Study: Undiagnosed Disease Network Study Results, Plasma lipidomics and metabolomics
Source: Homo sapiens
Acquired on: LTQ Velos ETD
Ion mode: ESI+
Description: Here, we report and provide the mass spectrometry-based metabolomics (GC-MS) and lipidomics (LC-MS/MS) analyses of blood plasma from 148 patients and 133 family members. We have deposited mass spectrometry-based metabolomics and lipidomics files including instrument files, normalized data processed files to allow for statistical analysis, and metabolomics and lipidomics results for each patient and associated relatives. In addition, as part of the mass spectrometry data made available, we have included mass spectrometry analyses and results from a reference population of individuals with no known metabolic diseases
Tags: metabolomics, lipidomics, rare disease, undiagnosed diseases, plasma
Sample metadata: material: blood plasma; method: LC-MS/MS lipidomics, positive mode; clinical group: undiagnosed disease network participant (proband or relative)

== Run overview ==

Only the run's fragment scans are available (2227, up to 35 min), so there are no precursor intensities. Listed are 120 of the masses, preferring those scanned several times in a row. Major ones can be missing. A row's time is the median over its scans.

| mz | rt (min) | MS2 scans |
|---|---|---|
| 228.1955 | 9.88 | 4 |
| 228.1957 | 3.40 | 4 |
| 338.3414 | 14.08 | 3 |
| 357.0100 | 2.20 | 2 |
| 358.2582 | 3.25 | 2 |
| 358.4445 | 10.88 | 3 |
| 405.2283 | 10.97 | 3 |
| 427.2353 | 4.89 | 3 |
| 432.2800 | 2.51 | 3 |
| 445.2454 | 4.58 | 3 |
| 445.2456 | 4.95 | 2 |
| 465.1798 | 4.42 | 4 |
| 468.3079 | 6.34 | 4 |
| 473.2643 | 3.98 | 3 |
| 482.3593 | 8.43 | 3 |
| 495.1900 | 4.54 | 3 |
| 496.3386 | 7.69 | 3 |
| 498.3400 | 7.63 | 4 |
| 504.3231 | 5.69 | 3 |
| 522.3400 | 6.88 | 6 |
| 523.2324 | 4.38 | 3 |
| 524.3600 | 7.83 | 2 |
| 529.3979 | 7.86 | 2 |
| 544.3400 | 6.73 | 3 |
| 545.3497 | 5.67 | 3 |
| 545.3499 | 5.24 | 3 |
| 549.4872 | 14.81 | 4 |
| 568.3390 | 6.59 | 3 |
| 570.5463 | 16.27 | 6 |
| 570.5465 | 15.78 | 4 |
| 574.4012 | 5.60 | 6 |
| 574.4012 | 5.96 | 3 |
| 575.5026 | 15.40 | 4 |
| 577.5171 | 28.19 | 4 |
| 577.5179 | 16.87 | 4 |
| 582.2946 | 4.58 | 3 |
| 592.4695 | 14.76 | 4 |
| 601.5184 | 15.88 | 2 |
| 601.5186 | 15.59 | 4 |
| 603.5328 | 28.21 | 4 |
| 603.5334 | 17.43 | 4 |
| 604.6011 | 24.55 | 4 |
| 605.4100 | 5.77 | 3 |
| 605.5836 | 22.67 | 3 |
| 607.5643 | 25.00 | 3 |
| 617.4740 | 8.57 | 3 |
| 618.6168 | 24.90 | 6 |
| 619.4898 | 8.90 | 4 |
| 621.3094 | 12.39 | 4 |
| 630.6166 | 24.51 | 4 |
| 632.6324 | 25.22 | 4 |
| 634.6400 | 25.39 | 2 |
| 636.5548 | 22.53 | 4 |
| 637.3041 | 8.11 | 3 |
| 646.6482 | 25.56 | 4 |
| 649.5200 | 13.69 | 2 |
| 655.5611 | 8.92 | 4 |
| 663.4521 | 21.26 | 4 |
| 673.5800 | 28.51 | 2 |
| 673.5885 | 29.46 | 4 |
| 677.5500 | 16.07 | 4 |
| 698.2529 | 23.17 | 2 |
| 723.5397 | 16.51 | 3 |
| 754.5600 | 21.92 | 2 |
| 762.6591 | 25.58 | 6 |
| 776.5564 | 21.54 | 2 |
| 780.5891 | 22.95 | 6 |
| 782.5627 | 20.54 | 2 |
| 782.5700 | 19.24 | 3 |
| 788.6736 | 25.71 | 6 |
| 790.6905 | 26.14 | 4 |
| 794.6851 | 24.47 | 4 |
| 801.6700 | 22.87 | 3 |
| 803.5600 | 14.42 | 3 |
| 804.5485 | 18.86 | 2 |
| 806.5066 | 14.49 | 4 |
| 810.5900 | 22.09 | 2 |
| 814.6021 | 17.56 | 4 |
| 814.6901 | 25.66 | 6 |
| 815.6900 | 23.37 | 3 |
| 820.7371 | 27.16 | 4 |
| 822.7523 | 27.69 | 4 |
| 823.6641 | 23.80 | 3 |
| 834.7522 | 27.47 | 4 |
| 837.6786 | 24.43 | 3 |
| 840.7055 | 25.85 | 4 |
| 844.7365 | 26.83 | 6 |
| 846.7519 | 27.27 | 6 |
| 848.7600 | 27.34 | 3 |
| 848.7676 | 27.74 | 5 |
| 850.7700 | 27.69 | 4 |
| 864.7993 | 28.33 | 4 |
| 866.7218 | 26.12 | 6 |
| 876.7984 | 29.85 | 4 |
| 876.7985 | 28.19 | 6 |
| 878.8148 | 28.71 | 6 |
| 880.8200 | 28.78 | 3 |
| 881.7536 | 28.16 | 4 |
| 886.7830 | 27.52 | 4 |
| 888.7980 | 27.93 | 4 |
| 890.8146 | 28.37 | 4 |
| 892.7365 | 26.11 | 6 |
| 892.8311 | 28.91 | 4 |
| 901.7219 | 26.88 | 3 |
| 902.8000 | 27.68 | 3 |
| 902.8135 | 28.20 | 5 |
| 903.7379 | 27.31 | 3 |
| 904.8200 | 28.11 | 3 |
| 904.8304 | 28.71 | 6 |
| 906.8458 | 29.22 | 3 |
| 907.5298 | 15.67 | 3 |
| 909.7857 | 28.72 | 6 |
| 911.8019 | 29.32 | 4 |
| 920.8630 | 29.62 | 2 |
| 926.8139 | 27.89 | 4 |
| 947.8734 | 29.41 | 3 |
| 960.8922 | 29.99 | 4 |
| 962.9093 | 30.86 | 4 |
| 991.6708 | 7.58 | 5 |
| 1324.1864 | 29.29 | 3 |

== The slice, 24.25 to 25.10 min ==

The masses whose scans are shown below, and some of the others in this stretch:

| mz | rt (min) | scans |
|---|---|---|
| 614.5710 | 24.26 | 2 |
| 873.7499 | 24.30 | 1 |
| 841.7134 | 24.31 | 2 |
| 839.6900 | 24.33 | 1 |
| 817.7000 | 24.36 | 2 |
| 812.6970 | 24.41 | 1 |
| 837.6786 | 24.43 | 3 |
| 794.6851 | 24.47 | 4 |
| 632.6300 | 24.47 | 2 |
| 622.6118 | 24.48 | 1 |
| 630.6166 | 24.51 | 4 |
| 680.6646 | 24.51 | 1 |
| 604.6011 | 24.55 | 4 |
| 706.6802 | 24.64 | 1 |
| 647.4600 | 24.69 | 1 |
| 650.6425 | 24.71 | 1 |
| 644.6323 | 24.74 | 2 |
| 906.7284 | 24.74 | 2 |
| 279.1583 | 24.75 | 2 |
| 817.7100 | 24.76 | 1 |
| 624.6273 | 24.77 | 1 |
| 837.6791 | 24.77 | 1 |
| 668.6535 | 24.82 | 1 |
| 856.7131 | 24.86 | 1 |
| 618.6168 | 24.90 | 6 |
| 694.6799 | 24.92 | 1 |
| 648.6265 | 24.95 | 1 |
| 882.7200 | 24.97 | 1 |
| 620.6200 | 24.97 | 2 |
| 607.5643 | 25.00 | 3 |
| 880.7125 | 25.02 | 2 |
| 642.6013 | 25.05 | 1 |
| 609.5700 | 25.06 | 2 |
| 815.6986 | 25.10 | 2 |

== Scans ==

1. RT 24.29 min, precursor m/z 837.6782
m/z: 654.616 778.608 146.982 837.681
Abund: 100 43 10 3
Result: Probably SM 42:1;O2, C47H95N2O6P, as [M+Na]+.
Peak assignments:
- 837.681: precursor
- 778.608: C44H86NNaO6P+ (loss of C3H9N)
- 146.982: C2H5NaO4P+

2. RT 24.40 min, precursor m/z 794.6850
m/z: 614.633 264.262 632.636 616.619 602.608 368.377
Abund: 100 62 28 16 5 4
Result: Ion C48H92NO7+, likely [M+H-H2O]+ of C48H93NO8; structure open.
Peak assignments:
- 632.636: C42H82NO2+ (loss of C6H10O5)

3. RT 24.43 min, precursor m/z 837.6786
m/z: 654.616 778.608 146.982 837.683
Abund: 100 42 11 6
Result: Probably SM 42:1;O2, C47H95N2O6P, as [M+Na]+.
Peak assignments:
- 837.683: precursor
- 778.608: C44H86NNaO6P+ (loss of C3H9N)
- 146.982: C2H5NaO4P+

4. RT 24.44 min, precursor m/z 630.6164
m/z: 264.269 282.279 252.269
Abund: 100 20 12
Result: Tentatively the lipid Cer 42:2;O2 (C42H81NO3, [M+H-H2O]+).
Peak assignments:
- 282.279: C18H36NO+
- 264.269: C18H34N+
- 252.269: C17H34N+

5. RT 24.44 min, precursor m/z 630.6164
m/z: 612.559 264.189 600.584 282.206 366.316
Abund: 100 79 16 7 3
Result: Best ion formula, uncertain: C42H80NO2+. A better scan would help confirm this. Much of the strong signal is not assigned to this ion.

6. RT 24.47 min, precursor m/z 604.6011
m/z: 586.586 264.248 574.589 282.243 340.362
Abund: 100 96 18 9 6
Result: Likely inorganic or metal-containing ion. A better scan would help confirm this.

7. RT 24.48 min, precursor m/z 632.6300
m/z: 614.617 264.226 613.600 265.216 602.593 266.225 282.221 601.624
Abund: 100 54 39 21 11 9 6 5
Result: Ion formula C42H82NO2+; adduct and structure open. A better scan would help confirm this.

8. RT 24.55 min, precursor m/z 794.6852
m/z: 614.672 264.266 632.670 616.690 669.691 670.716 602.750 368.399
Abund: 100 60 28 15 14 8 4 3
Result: Probably HexCer 42:1;O2, C48H93NO8, as [M+H-H2O]+. A better scan would help confirm this.
Peak assignments:
- 669.691: C47H89O+ (loss of CH3NO6)
- 632.670: C43H86NO+ (loss of C5H6O6)

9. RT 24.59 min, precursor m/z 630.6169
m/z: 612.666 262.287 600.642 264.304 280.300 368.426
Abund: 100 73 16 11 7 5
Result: Ion formula C42H80NO2+; adduct and structure open. A better scan would help confirm this. Much of the strong signal is not assigned to this ion.

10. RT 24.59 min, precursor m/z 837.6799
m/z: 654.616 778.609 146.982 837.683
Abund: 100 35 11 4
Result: Probably SM 42:1;O2, C47H95N2O6P, as [M+Na]+.
Peak assignments:
- 837.683: precursor
- 778.609: C44H86NNaO6P+ (loss of C3H9N)
- 146.982: C2H5NaO4P+

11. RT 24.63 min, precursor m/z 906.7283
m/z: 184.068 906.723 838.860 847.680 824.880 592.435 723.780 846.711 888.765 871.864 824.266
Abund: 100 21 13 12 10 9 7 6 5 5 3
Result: Best ion formula, uncertain: C54H101NO7P+. Much of the strong signal is not assigned to this ion.

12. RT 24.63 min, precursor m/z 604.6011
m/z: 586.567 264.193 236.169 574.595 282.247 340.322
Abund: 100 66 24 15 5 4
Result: Ion formula C40H78NO2+; adduct and structure open. A better scan would help confirm this.

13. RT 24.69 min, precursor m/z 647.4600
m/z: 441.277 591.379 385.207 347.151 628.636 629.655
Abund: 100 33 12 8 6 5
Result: Best ion formula, uncertain: C42H64O3P+. A better scan would help confirm this.

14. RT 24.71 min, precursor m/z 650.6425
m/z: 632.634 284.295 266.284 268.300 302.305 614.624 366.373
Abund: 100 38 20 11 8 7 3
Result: Tentatively the lipid Cer 42:1;O2 (C42H83NO3, [M+H]+).
Peak assignments:
- 632.634: C42H82NO2+ (loss of H2O)
- 614.624: C42H80NO+ (loss of 2 H2O)
- 302.305: C18H40NO2+
- 284.295: C18H38NO+
- 268.300: C18H38N+
- 266.284: C18H36N+

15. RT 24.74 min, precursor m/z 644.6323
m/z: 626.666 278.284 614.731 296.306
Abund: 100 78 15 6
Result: Ion formula C43H82NO2+; adduct and structure open. A better scan would help confirm this. Much of the strong signal is not assigned to this ion.

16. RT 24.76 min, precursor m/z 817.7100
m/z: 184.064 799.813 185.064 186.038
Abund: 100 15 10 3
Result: Tentatively the lipid SM 42:0;O2 (C47H97N2O6P, [M+H]+). A better scan would help confirm this.

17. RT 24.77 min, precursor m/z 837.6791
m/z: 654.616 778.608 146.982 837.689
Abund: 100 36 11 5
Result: Probably SM 42:1;O2, C47H95N2O6P, as [M+Na]+.
Peak assignments:
- 837.689: precursor
- 778.608: C44H86NNaO6P+ (loss of C3H9N)
- 146.982: C2H5NaO4P+

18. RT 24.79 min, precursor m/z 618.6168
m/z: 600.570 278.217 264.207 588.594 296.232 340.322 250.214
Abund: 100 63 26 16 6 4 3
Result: Ion formula C41H80NO2+; adduct and structure open. A better scan would help confirm this. Much of the strong signal is not assigned to this ion.

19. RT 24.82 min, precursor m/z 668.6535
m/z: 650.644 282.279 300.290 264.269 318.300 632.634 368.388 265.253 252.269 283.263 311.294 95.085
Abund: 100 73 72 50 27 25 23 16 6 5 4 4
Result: Probably Cer 42:0;O3, C42H85NO4, as [M+H]+.
Peak assignments:
- 650.644: C42H84NO3+ (loss of H2O)
- 632.634: C42H82NO2+ (loss of 2 H2O)
- 368.388: C24H50NO+
- 318.300: C18H40NO3+
- 311.294: C20H39O2+
- 300.290: C18H38NO2+
- 283.263: C18H35O2+
- 282.279: C18H36NO+
- 265.253: C18H33O+
- 264.269: C18H34N+
- 252.269: C17H34N+

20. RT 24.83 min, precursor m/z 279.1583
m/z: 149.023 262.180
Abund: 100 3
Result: Ion C16H23O4+, likely [M+H]+ of C16H22O4; structure open.
Candidates for C16H22O4 [M+H]+, with the chance of each:
- Diisobutyl phthalate, CC(C)COC(=O)c1ccccc1C(=O)OCC(C)C, p=0.29
- Dibutyl phthalate, CCCCOC(=O)c1ccccc1C(=O)OCCCC, p=0.07
- Octyl hydrogen phthalate, CCCCCCCCOC(=O)c1ccccc1C(=O)O, p=0.06
- MEHP, CCCCC(CC)COC(=O)c1ccccc1C(=O)O, p=0.05
- not listed, p=0.53
Peak assignments:
- 149.023: C8H5O3+ (loss of C8H18O)

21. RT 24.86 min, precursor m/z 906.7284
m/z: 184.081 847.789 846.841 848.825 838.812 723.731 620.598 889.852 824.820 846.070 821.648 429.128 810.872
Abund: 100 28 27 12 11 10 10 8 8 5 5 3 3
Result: Best ion formula, uncertain: C54H101NO7P+. A better scan would help confirm this.

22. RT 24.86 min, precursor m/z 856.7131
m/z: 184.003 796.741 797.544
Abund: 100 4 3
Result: Best ion formula, uncertain: C50H99NO7P+. A better scan would help confirm this.

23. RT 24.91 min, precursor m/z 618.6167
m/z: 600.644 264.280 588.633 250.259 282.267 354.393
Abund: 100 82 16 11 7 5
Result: Best ion formula, uncertain: C41H80NO2+. A better scan would help confirm this. Much of the strong signal is not assigned to this ion.

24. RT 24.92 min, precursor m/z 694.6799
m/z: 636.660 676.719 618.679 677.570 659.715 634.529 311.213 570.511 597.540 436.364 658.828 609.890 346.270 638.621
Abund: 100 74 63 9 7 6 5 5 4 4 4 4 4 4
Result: Likely inorganic or metal-containing ion.

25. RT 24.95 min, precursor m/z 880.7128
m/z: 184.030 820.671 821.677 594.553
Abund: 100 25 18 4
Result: Tentatively the lipid PC O-44:4 (C52H98NO7P, [M+H]+). A better scan would help confirm this.
Peak assignments:
- 821.677: C50H94O6P+ (loss of C2H5NO)
- 820.671: C50H93O6P+•

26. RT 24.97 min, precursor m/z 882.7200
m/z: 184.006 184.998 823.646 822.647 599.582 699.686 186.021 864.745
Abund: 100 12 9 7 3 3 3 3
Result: Best ion formula, uncertain: C52H99NO7P+. What was isolated is the M+2 isotope of that ion.

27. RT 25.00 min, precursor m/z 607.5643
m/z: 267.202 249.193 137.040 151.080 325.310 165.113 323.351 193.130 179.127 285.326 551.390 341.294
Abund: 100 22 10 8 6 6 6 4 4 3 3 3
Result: Ion formula C39H75O4+; adduct and structure open. A better scan would help confirm this.

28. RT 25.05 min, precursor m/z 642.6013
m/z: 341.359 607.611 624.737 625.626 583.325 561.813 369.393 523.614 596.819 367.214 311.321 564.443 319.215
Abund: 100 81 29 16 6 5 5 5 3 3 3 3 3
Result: Best ion formula, uncertain: C39H80NO5+. Much of the strong signal is not assigned to this ion.

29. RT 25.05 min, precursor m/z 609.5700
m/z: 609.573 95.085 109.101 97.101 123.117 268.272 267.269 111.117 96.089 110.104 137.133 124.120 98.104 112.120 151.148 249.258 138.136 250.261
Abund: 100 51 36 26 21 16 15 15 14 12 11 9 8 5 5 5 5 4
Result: Small ions: 151.148 C11H19+, 137.133 C10H17+, 123.117 C9H15+, 111.117 C8H15+, 109.101 C8H13+, 97.101 C7H13+, 95.085 C7H11+. Tentative formulas, best first: C41H73N2O+ 0.12. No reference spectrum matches.

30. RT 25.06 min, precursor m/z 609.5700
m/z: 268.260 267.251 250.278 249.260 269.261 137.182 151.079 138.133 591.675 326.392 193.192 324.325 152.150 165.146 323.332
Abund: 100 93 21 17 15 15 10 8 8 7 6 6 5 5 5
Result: Best ion formula, uncertain: C39H75O4+. What was isolated is the M+2 isotope of that ion.

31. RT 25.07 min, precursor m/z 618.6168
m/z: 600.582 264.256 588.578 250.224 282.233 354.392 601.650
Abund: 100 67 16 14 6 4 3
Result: Ion C41H80NO2+, likely [M+H-H2O]+ of C41H81NO3; structure open. A better scan would help confirm this.
Peak assignments:
- 600.582: C41H76O2+•

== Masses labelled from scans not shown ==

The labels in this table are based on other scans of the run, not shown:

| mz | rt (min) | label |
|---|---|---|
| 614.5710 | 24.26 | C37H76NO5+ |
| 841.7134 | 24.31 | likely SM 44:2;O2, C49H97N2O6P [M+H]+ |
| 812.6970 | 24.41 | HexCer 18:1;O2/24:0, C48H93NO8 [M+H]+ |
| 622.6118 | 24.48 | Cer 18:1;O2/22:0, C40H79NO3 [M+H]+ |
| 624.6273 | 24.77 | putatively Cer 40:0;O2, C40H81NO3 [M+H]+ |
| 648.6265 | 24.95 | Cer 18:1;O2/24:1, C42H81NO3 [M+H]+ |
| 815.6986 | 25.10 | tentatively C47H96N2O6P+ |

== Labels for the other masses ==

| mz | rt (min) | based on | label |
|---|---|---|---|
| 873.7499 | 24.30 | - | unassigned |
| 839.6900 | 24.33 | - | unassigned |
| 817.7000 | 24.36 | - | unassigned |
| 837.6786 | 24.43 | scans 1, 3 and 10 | likely SM 42:1;O2, C47H95N2O6P [M+Na]+ |
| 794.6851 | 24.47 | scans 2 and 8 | likely HexCer 42:1;O2, C48H93NO8 [M+H-H2O]+ |
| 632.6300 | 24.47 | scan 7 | probably C42H82NO2+ |
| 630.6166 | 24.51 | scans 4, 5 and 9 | tentatively Cer 42:2;O2, C42H81NO3 [M+H-H2O]+ |
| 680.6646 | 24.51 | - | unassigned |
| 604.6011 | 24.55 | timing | probably [M+H-H2O]+ of the molecule that gives 622.6118 (Cer 18:1;O2/22:0) |
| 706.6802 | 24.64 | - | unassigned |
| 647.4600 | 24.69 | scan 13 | tentatively C42H64O3P+ |
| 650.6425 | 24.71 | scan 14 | tentatively Cer 42:1;O2, C42H83NO3 [M+H]+ |
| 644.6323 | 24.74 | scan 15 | probably C43H82NO2+ (the spectrum may be mixed) |
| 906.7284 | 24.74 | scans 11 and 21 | tentatively C54H101NO7P+ (the spectrum may be mixed) |
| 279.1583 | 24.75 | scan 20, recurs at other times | probably C16H22O4 [M+H]+ (perhaps background, or a peak's tail) |
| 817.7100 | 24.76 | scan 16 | tentatively SM 42:0;O2, C47H97N2O6P [M+H]+ |
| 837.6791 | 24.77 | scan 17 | likely SM 42:1;O2, C47H95N2O6P [M+Na]+ |
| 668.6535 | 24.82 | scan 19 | likely Cer 42:0;O3, C42H85NO4 [M+H]+ |
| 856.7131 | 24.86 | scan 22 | tentatively C50H99NO7P+ |
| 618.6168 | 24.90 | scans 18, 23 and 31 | probably C41H81NO3 [M+H-H2O]+ |
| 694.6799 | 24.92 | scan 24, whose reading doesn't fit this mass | unassigned |
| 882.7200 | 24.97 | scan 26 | perhaps an isotope peak of C52H99NO7P+ |
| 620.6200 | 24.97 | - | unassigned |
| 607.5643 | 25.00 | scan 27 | probably C39H75O4+ |
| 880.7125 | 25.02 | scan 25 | tentatively PC O-44:4, C52H98NO7P [M+H]+ |
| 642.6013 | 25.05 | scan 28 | tentatively C39H80NO5+ (the spectrum may be mixed) |
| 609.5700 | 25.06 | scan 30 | perhaps an isotope peak of C39H75O4+ |

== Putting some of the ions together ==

- At 24.48 min, 2 masses probably come from one molecule, Cer 18:1;O2/22:0 (C40H79NO3): 622.6118 [M+H]+ and 604.6011 [M+H-H2O]+.